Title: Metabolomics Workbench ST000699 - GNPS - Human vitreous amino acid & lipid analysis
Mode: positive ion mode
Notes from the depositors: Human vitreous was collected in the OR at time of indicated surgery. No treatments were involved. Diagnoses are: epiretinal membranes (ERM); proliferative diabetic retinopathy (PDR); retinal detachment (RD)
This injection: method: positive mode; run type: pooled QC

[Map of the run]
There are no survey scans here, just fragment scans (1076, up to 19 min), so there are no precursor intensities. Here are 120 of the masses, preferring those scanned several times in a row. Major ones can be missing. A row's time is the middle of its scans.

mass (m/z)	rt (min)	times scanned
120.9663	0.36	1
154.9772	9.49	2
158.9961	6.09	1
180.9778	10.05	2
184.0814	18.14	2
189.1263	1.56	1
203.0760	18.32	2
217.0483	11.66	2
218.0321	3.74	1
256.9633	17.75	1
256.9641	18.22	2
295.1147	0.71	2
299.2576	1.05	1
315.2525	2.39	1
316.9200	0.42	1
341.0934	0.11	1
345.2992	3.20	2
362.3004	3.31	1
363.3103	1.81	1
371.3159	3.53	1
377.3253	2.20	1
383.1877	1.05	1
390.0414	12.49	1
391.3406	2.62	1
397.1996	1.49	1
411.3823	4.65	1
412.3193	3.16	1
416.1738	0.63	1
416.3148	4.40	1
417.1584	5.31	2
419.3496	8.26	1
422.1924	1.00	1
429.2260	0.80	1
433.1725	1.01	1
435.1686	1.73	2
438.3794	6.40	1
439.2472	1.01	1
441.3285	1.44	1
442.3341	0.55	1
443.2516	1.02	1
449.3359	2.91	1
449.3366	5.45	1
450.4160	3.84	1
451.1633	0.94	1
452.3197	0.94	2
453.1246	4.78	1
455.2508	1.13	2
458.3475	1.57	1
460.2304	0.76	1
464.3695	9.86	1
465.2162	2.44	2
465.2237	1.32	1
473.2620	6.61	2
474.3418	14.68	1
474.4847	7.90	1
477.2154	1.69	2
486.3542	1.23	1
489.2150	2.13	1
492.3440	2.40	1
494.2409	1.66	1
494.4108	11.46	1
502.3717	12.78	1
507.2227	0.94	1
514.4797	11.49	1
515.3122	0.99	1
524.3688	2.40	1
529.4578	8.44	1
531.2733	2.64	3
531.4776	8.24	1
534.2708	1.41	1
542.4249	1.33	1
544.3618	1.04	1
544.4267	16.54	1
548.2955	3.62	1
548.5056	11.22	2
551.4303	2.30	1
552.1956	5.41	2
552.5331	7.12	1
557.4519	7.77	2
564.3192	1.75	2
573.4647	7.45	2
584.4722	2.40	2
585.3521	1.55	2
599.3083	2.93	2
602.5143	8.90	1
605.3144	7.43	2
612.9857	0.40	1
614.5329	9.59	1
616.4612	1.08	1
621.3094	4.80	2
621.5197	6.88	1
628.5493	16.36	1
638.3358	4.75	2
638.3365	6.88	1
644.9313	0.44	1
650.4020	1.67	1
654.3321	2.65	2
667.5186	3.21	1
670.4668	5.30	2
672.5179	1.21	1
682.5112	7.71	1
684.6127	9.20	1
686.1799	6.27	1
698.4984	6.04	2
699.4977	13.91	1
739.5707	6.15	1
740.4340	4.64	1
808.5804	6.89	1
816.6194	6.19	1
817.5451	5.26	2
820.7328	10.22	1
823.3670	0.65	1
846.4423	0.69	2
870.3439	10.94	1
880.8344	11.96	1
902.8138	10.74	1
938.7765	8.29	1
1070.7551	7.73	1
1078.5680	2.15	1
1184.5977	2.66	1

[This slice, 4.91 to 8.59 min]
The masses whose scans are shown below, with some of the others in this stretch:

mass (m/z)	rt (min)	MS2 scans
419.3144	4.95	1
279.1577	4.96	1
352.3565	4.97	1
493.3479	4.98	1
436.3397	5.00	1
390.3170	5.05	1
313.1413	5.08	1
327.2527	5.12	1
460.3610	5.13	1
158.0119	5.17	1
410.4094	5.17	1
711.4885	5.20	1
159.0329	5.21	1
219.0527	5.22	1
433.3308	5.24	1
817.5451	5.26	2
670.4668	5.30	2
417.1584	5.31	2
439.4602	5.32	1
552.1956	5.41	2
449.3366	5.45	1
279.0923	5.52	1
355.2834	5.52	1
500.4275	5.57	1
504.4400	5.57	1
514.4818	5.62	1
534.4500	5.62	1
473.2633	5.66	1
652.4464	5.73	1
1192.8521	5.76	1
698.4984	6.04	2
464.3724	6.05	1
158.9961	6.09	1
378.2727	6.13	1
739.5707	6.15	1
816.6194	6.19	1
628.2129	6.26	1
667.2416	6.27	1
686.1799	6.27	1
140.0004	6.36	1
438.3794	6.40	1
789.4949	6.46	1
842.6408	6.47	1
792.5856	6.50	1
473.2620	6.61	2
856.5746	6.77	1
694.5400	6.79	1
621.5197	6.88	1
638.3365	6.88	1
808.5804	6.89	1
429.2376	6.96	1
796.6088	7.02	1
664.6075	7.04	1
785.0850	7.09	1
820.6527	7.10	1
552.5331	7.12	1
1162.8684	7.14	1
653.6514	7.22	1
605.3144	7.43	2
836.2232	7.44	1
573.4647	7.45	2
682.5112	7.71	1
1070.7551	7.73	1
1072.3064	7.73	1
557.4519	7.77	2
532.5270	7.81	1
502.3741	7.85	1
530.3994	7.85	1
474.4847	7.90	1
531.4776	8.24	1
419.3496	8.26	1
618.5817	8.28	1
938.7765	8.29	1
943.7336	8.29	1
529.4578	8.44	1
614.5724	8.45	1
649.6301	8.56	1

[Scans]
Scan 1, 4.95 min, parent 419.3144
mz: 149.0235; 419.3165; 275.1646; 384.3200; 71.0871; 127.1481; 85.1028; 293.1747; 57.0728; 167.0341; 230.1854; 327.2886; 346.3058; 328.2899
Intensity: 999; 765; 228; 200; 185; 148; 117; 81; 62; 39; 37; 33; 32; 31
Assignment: Ion formula probably C26H43O4+. This spectrum alone may not be enough to confirm it. Estimated probability 0.66.
Peak assignments: 127.1481 C9H19+; 149.0235 C8H5O3+; 275.1646 C17H23O3+; 293.1747 C17H25O4+; 419.3165 C26H43O4+ (precursor)
Possible structures for C26H42O4 [M+H]+ (probability): Diisononyl phthalate, CC(C)CCCCCCOC(=O)c1ccccc1C(=O)OCCCCCCC(C)C, p=0.21; Bis(3,5,5-trimethylhexyl) phthalate, CC(CCOC(=O)c1ccccc1C(=O)OCCC(C)CC(C)(C)C)CC(C)(C)C, p=0.03; none of these, p=0.76

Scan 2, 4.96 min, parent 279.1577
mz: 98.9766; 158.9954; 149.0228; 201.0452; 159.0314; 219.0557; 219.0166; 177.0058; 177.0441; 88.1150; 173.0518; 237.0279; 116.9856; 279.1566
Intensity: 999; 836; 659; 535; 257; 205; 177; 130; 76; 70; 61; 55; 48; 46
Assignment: Likely calcium adduct ion: CaC10H27N2O4+. Estimated probability 0.73.

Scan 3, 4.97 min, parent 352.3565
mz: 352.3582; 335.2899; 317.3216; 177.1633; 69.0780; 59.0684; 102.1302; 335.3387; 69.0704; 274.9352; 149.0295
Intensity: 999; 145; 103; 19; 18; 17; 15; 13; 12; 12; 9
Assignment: Precursor loses H2O + NH3 to 317.3216. Small ions: 69.0704 C5H9+.

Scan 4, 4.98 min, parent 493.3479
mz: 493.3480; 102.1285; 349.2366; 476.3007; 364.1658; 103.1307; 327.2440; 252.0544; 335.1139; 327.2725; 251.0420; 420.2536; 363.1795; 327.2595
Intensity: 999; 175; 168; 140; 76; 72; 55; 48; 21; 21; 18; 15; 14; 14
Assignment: The ion is C27H50NaO6+. This scan alone may not settle the call.

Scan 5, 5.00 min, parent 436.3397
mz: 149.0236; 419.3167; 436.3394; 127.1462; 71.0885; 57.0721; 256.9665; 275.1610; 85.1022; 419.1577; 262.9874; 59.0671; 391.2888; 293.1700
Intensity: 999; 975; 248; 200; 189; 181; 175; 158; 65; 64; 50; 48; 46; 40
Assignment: Ion formula probably C26H46NO4+. This ion alone may not settle the call. Estimated probability 0.77.
Peak assignments: 85.1022 C6H13+; 149.0236 C8H5O3+; 419.3167 C26H43O4+; 436.3394 C26H46NO4+ (precursor)

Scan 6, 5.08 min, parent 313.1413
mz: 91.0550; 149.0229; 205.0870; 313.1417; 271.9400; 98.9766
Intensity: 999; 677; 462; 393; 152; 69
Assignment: Likely Benzyl butyl phthalate, CCCCOC(=O)c1ccccc1C(=O)OCc1ccccc1 or a close isomer (C19H20O4, [M+H]+). Estimated probability 0.80. Class: Benzene and substituted derivatives.
Peak assignments: 91.0550 C7H7+; 149.0229 C8H5O3+; 205.0870 C12H13O3+; 313.1417 C19H21O4+ (precursor)
Possible structures for C19H20O4 [M+H]+ (probability): Benzyl butyl phthalate, CCCCOC(=O)c1ccccc1C(=O)OCc1ccccc1, p=0.44; none of these, p=0.56

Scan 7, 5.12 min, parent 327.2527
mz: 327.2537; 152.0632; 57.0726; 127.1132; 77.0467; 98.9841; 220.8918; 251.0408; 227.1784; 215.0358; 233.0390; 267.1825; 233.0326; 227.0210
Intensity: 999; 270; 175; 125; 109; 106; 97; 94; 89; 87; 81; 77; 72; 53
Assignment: Ion formula probably C19H35O4+. This spectrum alone may not be enough to confirm it.

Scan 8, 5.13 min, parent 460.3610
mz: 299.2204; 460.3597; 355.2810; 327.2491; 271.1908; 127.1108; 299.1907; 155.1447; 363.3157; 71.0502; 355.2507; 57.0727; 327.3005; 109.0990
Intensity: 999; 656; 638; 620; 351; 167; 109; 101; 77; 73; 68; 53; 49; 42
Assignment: Ion formula probably C23H51NNaO6+. This ion alone may not settle the call. Estimated probability 0.70.
Peak assignments: 71.0502 C4H7O+; 127.1108 C8H15O+; 299.2204 C15H32NaO4+; 327.2491 C17H36NaO4+; 355.2810 C19H40NaO4+; 460.3597 C23H51NNaO6+ (precursor)

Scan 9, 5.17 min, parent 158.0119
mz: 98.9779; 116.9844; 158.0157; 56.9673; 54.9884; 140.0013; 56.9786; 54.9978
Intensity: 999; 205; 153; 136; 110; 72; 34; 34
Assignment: Likely inorganic or metal-containing ion. Estimated probability 0.80.

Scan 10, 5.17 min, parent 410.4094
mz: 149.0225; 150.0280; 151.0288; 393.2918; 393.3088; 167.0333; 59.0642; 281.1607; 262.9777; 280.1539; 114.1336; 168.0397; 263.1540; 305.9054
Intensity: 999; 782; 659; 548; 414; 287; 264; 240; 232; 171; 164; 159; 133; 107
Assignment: Small ions: 168.0397 C6H6N3O3+.

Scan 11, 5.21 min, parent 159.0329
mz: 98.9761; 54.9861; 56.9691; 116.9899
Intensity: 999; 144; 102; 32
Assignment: Likely inorganic or metal-containing ion. Estimated probability 0.80.

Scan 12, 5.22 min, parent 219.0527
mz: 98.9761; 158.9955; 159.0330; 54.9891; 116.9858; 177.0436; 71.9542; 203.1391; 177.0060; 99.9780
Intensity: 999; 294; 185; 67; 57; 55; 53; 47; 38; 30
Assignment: Likely metal adduct ion. Estimated probability 0.60.

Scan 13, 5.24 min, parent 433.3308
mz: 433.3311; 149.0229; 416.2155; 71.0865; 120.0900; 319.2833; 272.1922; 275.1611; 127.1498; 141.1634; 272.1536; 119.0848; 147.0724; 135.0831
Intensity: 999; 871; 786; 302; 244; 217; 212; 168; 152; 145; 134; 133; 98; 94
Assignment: The ion is C27H45O4+. This scan alone may not settle the call.

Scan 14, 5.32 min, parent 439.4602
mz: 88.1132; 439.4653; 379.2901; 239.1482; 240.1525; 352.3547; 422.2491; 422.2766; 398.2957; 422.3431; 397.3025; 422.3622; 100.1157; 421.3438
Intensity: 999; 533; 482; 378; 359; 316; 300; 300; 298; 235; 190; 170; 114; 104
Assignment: Ion formula probably C28H59N2O+. This scan alone may not settle the call.

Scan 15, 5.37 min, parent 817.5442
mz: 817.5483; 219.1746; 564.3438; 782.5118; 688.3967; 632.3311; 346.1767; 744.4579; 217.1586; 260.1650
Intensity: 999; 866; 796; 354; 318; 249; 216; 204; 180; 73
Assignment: C48H73N4O7+; most likely C48H69N3O7 as [M+NH4]+. No structure assigned. Estimated probability 0.74. Class: Benzene and substituted derivatives.
Peak assignments: 217.1586 C15H21O+; 219.1746 C15H23O+; 260.1650 C16H22NO2+; 346.1767 C18H24N3O4+; 564.3438 C33H46N3O5+; 632.3311 C36H46N3O7+; 688.3967 C40H54N3O7+; 744.4579 C44H62N3O7+; 782.5118 C48H68N3O6+; 817.5483 C48H73N4O7+ (precursor)
Possible structures for C48H69N3O7 [M+NH4]+ (probability): CC(C)(C)c1cc(Cn2c(=O)n(Cc3cc(C(C)(C)C)c(O)c(C(C)(C)C)c3)c(=O)n(C(O)c3cc(C(C)(C)C)c(O)c(C(C)(C)C)c3)c2=O)cc(C(C)(C)C)c1O (in silico), p=0.12; CC(C)(C)c1cc(Cn2c(=O)n(Cc3cc(C(C)(C)C)c(O)c(C(C)(C)C)c3)c(=O)n(Cc3cc(C(C)(C)C)c(O)c(C(C)(C)CO)c3)c2=O)cc(C(C)(C)C)c1O (in silico), p=0.04; none of these, p=0.84

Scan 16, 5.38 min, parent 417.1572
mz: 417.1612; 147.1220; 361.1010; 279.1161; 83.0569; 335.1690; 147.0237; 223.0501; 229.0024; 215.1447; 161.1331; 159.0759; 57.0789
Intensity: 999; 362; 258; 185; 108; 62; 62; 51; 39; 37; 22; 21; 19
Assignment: Small ions: 161.1331 C12H17+, 159.0759 C6H11N2O3+.

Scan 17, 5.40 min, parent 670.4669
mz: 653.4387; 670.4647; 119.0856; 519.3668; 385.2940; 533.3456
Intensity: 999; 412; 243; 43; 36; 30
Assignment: C40H64NO7+; most likely C40H60O7 as [M+NH4]+. No structure assigned. Estimated probability 0.79.
Peak assignments: 119.0856 C9H11+; 519.3668 C31H51O6+; 653.4387 C40H61O7+; 670.4647 C40H64NO7+ (precursor)

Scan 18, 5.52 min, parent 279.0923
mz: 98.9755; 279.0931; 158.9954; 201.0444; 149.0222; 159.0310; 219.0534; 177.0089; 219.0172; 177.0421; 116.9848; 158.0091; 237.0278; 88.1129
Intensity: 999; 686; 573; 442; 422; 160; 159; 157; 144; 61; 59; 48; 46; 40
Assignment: The ion is C18H16OP+. Some main peaks are unassigned, so the spectrum may be mixed.

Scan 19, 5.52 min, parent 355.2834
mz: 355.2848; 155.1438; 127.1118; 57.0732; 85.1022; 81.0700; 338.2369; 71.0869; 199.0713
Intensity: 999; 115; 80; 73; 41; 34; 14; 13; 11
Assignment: Ion formula probably C21H39O4+. Possibly formed in the source. Estimated probability 0.82.
Peak assignments: 81.0700 C6H9+; 85.1022 C6H13+; 127.1118 C8H15O+; 155.1438 C10H19O+; 355.2848 C21H39O4+ (precursor)

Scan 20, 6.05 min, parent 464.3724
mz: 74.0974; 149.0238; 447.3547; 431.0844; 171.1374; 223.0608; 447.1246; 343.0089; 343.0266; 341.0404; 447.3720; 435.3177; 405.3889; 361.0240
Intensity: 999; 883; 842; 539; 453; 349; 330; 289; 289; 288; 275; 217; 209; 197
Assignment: Small ions: 74.0974 C4H12N+.

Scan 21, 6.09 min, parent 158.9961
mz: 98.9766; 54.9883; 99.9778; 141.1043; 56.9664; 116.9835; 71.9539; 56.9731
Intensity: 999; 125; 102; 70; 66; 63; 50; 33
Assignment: Likely inorganic or metal-containing ion. Estimated probability 0.80.

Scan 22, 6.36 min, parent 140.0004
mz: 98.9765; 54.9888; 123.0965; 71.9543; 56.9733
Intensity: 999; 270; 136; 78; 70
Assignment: Likely inorganic or metal-containing ion. Estimated probability 0.80.

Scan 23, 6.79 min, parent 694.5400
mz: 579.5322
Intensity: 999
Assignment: Ion formula probably C37H77NO8P+. This scan alone may not settle the call.

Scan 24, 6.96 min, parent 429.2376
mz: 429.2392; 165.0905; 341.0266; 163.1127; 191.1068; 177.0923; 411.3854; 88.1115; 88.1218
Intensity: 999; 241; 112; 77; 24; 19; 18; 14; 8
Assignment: Ion formula probably C24H33N2O5+. Estimated probability 0.65.
Peak assignments: 88.1115 C5H14N+; 163.1127 C11H15O+; 165.0905 C10H13O2+; 177.0923 C11H13O2+; 191.1068 C12H15O2+; 429.2392 C24H33N2O5+ (precursor)

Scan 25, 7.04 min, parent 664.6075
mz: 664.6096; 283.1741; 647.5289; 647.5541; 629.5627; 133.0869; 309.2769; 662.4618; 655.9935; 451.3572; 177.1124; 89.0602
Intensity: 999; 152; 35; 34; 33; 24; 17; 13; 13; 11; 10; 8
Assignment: Small ions: 133.0869 C6H13O3+, 89.0602 C4H9O2+.

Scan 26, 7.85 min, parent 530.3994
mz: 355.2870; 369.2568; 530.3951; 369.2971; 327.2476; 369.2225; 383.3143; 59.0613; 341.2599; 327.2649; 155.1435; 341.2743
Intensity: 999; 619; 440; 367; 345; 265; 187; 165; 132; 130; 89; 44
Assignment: Small ions: 155.1435 C10H19O+, 59.0613 C2H7N2+.

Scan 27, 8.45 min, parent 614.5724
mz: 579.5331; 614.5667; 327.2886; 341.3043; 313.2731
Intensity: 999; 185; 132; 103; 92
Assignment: Ion formula probably C37H76NO5+.
Peak assignments: 313.2731 C19H37O3+; 327.2886 C20H39O3+; 341.3043 C21H41O3+; 579.5331 C37H71O4+; 614.5667 C37H76NO5+ (precursor)

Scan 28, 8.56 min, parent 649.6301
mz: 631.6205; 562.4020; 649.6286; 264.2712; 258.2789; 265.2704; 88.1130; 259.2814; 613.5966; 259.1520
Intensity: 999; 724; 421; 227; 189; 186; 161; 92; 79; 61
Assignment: Precursor loses H2O to 631.6205. Small ions: 88.1130 C5H14N+.

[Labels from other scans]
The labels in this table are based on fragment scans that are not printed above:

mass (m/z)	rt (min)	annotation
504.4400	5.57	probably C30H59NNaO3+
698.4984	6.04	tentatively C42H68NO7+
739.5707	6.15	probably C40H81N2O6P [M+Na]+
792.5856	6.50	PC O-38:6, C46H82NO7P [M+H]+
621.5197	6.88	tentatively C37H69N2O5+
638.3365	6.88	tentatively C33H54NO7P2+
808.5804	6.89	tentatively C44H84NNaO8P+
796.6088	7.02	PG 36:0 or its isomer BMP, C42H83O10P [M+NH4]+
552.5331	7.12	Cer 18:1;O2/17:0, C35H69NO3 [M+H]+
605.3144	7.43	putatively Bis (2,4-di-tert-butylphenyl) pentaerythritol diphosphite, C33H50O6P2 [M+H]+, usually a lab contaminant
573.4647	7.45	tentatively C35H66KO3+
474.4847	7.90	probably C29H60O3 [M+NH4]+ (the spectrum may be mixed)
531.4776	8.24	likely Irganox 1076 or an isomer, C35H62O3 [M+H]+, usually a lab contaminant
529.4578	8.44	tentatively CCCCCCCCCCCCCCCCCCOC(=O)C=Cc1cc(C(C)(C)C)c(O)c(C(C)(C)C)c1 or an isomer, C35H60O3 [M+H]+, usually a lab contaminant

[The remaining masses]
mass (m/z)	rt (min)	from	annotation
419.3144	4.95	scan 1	tentatively C26H43O4+
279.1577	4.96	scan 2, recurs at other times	probably a calcium adduct ion (perhaps background, or a peak's tail)
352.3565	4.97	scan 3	no label
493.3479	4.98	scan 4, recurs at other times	probably C27H50NaO6+ (perhaps background, or a peak's tail)
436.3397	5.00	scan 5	tentatively C26H46NO4+
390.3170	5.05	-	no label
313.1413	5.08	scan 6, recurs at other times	likely Benzyl butyl phthalate or an isomer, C19H20O4 [M+H]+, usually a lab contaminant (perhaps background, or a peak's tail)
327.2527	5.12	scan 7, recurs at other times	tentatively C19H35O4+ (perhaps background, or a peak's tail)
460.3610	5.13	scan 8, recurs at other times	tentatively C23H51NNaO6+ (perhaps background, or a peak's tail)
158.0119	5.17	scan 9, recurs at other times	probably an inorganic or metal-containing ion (perhaps background, or a peak's tail)
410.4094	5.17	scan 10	no label
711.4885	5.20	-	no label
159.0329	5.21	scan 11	probably an inorganic or metal-containing ion
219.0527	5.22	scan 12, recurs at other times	probably a metal adduct ion (perhaps background, or a peak's tail)
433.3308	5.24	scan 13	probably C27H45O4+
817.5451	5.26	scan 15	probably C48H69N3O7 [M+NH4]+
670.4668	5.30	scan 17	probably C40H60O7 [M+NH4]+
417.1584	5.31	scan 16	no label
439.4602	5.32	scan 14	tentatively C28H59N2O+
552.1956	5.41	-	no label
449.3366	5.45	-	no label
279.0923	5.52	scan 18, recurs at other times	probably C18H16OP+ (the spectrum may be mixed) (perhaps background, or a peak's tail)
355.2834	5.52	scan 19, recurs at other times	tentatively C21H39O4+ (perhaps background, or a peak's tail)
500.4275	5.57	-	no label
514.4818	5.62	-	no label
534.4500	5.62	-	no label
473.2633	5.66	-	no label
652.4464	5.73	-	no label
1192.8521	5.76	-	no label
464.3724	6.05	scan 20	no label
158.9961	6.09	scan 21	probably an inorganic or metal-containing ion
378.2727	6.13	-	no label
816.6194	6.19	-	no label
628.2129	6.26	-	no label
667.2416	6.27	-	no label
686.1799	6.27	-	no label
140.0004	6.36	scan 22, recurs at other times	probably an inorganic or metal-containing ion (perhaps background, or a peak's tail)
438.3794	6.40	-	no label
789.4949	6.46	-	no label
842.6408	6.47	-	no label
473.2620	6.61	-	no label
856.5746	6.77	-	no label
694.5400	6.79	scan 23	tentatively C37H77NO8P+
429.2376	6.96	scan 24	tentatively C24H33N2O5+
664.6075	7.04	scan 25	no label
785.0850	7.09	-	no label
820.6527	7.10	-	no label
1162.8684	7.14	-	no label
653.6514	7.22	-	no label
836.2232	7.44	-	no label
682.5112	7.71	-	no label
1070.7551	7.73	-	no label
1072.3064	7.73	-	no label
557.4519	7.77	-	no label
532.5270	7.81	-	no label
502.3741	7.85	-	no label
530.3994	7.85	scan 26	no label
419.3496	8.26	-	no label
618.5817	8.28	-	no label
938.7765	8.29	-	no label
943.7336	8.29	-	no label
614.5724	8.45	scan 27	tentatively C37H76NO5+
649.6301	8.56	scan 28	no label